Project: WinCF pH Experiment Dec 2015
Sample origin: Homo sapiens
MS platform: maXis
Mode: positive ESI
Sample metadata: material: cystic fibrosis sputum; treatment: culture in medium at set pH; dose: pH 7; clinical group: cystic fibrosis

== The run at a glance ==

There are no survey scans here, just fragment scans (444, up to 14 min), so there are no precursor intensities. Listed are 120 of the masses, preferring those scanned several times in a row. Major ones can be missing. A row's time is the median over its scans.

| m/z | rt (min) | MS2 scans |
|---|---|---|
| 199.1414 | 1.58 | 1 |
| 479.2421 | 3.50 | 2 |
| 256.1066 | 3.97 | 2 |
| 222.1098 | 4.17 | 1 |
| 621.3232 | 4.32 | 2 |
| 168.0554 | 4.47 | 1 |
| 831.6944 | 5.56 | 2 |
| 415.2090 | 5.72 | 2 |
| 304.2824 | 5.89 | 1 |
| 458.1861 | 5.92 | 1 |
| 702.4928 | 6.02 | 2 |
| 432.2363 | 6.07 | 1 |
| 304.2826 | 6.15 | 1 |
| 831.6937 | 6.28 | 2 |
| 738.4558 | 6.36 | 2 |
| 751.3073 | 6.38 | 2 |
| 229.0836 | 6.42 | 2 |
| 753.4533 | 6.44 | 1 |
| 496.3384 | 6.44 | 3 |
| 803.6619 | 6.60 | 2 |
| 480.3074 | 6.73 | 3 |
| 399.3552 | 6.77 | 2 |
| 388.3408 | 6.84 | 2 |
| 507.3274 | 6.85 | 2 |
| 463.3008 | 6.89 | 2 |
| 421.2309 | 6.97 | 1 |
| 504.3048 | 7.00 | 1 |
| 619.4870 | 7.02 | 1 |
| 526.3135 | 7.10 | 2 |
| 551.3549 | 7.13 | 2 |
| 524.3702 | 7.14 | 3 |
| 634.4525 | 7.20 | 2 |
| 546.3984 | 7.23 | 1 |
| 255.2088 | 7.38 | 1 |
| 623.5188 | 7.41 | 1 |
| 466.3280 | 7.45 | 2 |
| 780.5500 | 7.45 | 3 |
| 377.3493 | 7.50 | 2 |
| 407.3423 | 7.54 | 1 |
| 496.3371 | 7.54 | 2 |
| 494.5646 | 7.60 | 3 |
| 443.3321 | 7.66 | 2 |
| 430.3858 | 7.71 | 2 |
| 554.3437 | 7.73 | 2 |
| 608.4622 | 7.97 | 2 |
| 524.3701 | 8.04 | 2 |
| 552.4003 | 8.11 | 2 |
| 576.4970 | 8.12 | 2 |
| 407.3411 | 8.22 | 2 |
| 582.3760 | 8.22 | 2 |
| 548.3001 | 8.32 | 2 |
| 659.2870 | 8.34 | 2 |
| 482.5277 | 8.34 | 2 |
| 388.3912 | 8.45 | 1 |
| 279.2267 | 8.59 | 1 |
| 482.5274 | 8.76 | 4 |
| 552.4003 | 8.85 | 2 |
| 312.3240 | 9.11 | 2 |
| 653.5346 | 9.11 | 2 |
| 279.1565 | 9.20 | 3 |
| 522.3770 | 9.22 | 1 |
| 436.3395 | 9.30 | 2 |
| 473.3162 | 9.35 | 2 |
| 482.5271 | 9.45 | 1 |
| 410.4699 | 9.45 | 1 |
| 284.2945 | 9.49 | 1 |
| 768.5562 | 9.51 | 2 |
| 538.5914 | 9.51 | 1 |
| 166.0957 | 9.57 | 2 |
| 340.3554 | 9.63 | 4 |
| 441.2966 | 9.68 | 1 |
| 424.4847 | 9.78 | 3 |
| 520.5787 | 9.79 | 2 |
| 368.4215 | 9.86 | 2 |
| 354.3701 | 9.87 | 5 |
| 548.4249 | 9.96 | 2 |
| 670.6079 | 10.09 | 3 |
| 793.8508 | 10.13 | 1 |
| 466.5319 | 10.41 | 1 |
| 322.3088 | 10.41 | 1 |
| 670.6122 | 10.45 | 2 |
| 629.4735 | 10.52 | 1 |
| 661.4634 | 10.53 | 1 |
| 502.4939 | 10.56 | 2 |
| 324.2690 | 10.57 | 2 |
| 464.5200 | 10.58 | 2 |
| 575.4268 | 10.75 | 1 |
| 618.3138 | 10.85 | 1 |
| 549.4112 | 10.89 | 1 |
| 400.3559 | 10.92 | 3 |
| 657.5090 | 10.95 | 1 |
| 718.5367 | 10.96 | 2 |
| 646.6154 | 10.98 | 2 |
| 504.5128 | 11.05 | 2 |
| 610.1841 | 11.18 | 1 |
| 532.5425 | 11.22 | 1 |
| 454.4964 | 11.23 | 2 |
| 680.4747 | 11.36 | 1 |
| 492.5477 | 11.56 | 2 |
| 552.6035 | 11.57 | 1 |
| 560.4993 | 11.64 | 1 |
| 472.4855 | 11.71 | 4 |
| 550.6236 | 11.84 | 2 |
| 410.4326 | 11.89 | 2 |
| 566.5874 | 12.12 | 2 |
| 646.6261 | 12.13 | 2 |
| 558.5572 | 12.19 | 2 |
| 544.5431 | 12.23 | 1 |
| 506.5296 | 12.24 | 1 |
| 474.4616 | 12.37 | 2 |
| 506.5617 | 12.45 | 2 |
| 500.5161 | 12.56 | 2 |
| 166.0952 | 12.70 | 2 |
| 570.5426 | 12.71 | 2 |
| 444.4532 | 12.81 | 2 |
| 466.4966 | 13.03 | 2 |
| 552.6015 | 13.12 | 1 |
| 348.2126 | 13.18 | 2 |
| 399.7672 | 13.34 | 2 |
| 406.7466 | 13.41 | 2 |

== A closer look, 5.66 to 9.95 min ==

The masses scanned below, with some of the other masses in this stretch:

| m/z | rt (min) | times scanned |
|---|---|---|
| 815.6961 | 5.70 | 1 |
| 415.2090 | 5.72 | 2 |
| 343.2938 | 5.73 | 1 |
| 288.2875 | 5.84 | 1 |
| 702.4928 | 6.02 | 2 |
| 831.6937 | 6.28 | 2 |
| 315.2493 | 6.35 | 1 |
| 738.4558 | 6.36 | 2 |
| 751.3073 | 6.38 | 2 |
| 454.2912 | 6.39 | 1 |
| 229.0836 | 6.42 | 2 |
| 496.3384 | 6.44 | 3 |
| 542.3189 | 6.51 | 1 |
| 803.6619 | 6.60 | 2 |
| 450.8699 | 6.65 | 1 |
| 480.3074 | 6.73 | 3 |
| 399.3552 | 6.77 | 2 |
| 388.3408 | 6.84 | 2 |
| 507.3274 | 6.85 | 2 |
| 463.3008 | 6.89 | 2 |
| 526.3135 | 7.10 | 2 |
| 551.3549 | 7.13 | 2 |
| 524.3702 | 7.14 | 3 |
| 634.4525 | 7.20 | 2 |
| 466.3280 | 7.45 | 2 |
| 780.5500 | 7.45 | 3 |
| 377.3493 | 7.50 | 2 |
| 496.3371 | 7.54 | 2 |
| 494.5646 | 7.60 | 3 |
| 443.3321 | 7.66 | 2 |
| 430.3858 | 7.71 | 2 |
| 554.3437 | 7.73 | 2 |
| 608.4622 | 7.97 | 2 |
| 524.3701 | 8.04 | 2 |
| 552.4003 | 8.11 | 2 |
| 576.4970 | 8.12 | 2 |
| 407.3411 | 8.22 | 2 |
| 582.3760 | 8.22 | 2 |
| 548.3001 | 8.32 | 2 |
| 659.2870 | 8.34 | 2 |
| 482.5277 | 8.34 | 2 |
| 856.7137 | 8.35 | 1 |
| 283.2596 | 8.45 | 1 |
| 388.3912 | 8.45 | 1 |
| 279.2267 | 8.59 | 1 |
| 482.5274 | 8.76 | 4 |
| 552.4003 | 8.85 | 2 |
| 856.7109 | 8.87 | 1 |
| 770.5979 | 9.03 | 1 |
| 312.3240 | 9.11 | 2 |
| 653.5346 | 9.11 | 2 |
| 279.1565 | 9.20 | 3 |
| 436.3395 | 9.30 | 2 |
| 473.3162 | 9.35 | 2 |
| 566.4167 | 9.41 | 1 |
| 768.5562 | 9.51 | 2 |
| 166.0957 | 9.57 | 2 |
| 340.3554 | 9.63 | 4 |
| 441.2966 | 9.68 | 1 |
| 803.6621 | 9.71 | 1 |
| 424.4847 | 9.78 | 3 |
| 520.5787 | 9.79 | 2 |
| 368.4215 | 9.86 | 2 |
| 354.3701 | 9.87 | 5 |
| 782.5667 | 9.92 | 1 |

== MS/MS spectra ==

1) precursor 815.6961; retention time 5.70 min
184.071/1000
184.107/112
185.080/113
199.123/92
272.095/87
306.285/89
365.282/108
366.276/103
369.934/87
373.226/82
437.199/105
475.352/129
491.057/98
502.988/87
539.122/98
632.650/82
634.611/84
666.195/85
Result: Lipid: SM 42:1;O2 (C47H95N2O6P, [M+H]+).
Fragment ions:
475.352 C26H52O5P+
634.611 C41H80NO3+

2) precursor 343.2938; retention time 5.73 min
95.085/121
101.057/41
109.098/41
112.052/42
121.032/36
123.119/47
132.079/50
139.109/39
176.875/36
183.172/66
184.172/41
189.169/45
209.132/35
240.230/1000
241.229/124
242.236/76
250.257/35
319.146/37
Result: The ion is C19H39N2O3+. Likely class: Carboxylic acids and derivatives.
Fragment ions:
95.085 C7H11+
132.079 C9H10N+
240.230 C15H30NO+

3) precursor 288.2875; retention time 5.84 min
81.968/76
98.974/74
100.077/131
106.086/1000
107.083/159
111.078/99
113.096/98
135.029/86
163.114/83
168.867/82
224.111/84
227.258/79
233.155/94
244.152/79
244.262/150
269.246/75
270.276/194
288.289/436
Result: The ion is C17H38NO2+.
Fragment ions:
106.086 C4H12NO2+
113.096 C7H13O+
244.262 C15H34NO+ (loss of C2H4O)
270.276 C17H36NO+ (loss of H2O)
288.289 precursor

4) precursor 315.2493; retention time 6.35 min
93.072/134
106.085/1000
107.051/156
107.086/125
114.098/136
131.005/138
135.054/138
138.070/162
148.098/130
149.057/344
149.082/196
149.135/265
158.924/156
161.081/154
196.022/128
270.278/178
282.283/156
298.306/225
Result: Ion formula probably C18H35O4+. The call may need more than this one scan. Much of the strong signal is not assigned to this ion.

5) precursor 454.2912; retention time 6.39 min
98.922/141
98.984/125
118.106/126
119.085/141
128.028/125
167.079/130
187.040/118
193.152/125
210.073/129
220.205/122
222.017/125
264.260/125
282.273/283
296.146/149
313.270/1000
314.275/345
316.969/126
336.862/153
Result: LPE 16:0, C21H44NO7P, [M+H]+; lysophosphatidylethanolamine by its class-specific fragments. The spectrum gives chain length, not branching or attachment site.
Fragment ions:
98.984 H4O4P+
119.085 C9H11+
220.205 C15H26N+
313.270 C19H37O3+

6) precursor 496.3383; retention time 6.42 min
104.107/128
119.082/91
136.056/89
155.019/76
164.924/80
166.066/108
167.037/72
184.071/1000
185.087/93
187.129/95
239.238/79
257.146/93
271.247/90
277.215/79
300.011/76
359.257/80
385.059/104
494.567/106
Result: LPC 16:0, C24H50NO7P, [M+H]+; lysophosphatidylcholine by its class-specific fragments.
Fragment ions:
104.107 C5H14NO+
184.071 C5H15NO4P+
359.257 C23H35O3+

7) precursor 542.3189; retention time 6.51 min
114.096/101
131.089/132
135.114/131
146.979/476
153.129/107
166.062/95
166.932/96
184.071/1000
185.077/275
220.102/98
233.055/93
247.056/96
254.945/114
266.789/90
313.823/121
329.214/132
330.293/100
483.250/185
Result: Ion formula probably C26H50NNaO7P+. Another ion of the same compound would help confirm this.

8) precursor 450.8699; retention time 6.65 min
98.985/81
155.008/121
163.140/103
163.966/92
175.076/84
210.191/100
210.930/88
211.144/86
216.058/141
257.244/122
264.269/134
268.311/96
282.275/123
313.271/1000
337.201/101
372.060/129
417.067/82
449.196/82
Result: Formula: undetermined. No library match.

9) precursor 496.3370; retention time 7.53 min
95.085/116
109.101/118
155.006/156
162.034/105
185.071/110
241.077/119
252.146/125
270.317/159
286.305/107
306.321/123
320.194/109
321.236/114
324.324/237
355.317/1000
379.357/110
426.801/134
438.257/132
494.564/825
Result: lysophosphatidylethanolamine; LPE 19:0; C24H50NO7P; [M+H]+.
Fragment ions:
95.085 C7H11+
109.101 C8H13+
324.324 C21H42NO+
355.317 C22H43O3+
438.257 C20H41NO7P+ (loss of C4H10)

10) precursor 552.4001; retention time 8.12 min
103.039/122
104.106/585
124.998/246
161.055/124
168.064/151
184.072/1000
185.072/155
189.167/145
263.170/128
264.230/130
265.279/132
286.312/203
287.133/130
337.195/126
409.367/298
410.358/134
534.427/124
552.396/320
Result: LPC 20:0, C28H58NO7P, [M+H]+; lysophosphatidylcholine by its class-specific fragments.
Fragment ions:
103.039 C4H7O3+
104.106 C5H14NO+
168.064 C8H10NO3+
184.072 C5H15NO4P+
264.230 C17H30NO+
409.367 C26H49O3+
552.396 precursor

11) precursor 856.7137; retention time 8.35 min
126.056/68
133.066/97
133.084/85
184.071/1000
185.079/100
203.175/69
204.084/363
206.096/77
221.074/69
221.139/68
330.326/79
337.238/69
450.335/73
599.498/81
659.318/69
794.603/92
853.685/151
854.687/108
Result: ether phosphatidylcholine; PC O-42:2; C50H98NO7P; [M+H]+.
Fragment ions:
184.071 C5H15NO4P+
185.079 C9H13O4+
206.096 C15H12N+
337.238 C20H33O4+

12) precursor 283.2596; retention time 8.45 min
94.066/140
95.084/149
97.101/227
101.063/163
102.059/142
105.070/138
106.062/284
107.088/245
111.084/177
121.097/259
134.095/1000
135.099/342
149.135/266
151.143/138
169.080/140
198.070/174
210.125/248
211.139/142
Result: Ion formula probably C18H35O2+. This scan alone may not settle the call. Much of the strong signal is not assigned to this ion.

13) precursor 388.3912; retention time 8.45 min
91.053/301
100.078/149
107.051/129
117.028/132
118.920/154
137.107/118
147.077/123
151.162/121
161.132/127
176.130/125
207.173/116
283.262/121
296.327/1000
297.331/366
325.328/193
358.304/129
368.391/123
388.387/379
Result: The ion is C27H50N+. Much of the strong signal is not assigned to this ion.

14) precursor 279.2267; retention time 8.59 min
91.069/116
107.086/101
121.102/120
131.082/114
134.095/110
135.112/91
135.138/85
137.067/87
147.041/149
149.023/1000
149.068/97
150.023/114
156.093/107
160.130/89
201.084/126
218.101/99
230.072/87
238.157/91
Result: Formula: undetermined. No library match.

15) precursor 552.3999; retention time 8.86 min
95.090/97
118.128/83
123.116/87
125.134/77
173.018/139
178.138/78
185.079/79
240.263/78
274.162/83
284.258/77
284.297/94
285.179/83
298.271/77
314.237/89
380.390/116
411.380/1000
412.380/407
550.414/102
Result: [M+H]+ of LPE 23:0, C28H58NO7P (rule-based lipid annotation).
Fragment ions:
123.116 C9H15+
185.079 C9H13O4+
284.258 C17H34NO2+
298.271 C18H36NO2+
380.390 C25H50NO+
411.380 C26H51O3+

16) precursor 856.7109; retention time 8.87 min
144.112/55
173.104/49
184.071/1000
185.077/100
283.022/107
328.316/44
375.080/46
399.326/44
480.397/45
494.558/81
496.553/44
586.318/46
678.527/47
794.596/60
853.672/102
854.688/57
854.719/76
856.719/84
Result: Level 3: PC O-42:2 | C50H98NO7P | [M+H]+.
Fragment ions:
399.326 C27H43O2+
856.719 precursor

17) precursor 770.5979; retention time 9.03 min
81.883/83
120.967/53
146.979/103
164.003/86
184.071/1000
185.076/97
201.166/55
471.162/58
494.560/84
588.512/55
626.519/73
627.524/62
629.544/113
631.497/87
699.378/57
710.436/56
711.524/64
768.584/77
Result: Likely the lipid PC O-36:3 (C44H84NO7P, [M+H]+).
Fragment ions:
184.071 C5H15NO4P+

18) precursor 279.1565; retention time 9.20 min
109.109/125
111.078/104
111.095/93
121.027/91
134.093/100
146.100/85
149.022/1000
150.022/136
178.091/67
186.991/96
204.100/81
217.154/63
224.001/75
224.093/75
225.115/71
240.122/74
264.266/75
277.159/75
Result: Likely formula C16H22O4 ([M+H]+, ion C16H23O4+). Likely class: Benzene and substituted derivatives.
Fragment ions:
121.027 C7H5O2+
149.022 C8H5O3+
Ranked candidates for C16H22O4 [M+H]+:
0.25 Dibutyl phthalate, CCCCOC(=O)c1ccccc1C(=O)OCCCC
0.04 Diisobutyl phthalate, CC(C)COC(=O)c1ccccc1C(=O)OCC(C)C
0.71 something else

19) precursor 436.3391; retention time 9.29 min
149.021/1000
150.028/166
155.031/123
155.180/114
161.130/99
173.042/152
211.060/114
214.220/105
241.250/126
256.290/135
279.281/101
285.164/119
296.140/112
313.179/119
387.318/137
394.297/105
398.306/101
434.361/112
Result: Ion formula probably C26H46NO4+. This scan alone may not settle the call. Much of the strong signal is not assigned to this ion.

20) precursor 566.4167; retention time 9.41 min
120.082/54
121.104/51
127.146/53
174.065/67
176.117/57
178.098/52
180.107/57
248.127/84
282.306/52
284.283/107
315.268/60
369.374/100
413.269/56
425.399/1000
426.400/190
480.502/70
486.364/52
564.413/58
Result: lysophosphatidylethanolamine; LPE 24:0; C29H60NO7P; [M+H]+.
Fragment ions:
248.127 C14H18NO3+
425.399 C27H53O3+

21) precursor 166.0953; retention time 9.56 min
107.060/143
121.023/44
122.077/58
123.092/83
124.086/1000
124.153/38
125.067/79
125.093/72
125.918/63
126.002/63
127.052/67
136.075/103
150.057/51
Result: Likely formula C8H11N3O ([M+H]+, ion C8H12N3O+).
Fragment ions:
107.060 C6H7N2+ (loss of C2H5NO)
123.092 C7H11N2+ (loss of HNCO)
124.086 C6H10N3+ (loss of C2H2O)
Ranked candidates for C8H11N3O [M+H]+:
0.18 N-(4,6-dimethylpyrimidin-2-yl)acetamide, CC(=O)Nc1nc(C)cc(C)n1
0.82 something else

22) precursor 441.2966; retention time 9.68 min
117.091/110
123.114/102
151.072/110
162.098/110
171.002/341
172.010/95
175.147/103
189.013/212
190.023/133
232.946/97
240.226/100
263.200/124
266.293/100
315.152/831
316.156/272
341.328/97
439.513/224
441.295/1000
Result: Ion formula probably C26H42NaO4+. The call may need more than this one scan. Much of the strong signal is not assigned to this ion.

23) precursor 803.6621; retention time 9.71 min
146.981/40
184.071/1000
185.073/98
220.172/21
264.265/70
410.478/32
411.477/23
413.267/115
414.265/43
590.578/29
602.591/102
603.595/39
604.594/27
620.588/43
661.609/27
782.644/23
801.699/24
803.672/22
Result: Ion formula probably C45H92N2O7P+.

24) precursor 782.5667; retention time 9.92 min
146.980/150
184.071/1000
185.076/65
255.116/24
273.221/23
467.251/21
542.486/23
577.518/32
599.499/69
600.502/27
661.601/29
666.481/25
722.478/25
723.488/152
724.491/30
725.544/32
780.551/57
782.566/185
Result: The ion is C42H82NNaO8P+. Likely class: Glycerophospholipids.
Fragment ions:
723.488 C39H73NaO8P+ (loss of C3H9N)
782.566 precursor

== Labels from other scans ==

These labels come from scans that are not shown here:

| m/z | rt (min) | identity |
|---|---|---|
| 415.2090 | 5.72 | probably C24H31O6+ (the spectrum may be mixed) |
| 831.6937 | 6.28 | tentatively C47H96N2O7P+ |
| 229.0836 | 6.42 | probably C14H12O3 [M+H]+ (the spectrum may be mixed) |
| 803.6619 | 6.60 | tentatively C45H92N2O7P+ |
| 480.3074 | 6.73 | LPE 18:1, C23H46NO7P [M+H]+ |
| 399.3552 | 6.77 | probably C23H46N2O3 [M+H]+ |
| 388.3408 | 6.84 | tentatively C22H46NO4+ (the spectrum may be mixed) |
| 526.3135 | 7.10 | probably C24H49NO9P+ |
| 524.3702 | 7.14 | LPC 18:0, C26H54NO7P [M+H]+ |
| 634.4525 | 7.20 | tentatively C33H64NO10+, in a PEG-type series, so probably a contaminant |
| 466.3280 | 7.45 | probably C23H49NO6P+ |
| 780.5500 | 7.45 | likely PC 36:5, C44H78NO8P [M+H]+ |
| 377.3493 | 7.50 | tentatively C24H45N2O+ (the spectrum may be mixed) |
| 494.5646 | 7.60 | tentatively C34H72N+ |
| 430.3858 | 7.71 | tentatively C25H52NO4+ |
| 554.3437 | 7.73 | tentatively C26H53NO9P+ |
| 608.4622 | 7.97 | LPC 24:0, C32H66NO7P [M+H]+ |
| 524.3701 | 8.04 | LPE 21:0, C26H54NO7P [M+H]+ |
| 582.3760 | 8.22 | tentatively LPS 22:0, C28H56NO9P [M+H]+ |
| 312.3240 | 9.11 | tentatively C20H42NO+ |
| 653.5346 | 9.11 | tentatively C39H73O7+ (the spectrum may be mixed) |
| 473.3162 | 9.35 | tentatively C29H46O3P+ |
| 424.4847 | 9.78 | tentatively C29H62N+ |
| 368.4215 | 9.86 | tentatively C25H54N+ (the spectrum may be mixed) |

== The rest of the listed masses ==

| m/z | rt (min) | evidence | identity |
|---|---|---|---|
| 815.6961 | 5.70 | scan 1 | SM 42:1;O2, C47H95N2O6P [M+H]+ |
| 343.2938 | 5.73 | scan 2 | C19H39N2O3+ |
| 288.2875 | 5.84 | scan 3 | C17H38NO2+ |
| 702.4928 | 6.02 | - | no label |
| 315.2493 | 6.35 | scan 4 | tentatively C18H35O4+ (the spectrum may be mixed) |
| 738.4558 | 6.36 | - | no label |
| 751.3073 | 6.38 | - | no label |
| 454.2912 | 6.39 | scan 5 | LPE 16:0, C21H44NO7P [M+H]+ |
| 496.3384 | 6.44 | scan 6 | LPC 16:0, C24H50NO7P [M+H]+ |
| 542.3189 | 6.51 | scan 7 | tentatively C26H50NNaO7P+ |
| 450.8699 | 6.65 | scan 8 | no label |
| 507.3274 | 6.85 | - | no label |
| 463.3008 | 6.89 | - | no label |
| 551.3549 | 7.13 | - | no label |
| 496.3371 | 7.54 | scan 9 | LPE 19:0, C24H50NO7P [M+H]+ |
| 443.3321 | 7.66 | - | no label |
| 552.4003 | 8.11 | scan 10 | LPC 20:0, C28H58NO7P [M+H]+ |
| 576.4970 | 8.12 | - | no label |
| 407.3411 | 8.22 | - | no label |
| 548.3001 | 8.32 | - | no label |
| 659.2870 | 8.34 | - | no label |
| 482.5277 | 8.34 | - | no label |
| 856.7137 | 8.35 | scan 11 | PC O-42:2, C50H98NO7P [M+H]+ |
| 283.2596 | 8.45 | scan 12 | tentatively C18H35O2+ (the spectrum may be mixed) |
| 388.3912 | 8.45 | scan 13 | probably C27H50N+ (the spectrum may be mixed) |
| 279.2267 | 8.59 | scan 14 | no label |
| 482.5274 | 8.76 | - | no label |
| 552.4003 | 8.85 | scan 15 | LPE 23:0, C28H58NO7P [M+H]+ |
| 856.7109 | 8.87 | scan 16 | PC O-42:2, C50H98NO7P [M+H]+ |
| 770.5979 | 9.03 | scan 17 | likely PC O-36:3, C44H84NO7P [M+H]+ |
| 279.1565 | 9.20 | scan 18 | probably C16H22O4 [M+H]+ |
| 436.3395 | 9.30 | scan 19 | tentatively C26H46NO4+ (the spectrum may be mixed) |
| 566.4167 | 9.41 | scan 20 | LPE 24:0, C29H60NO7P [M+H]+ |
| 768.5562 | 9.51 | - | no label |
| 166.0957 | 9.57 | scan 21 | probably C8H11N3O [M+H]+ |
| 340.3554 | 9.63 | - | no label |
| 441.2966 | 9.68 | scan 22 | tentatively C26H42NaO4+ (the spectrum may be mixed) |
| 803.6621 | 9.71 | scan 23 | tentatively C45H92N2O7P+ |
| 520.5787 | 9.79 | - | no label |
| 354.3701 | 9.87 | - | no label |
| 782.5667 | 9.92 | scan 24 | C42H82NNaO8P+ |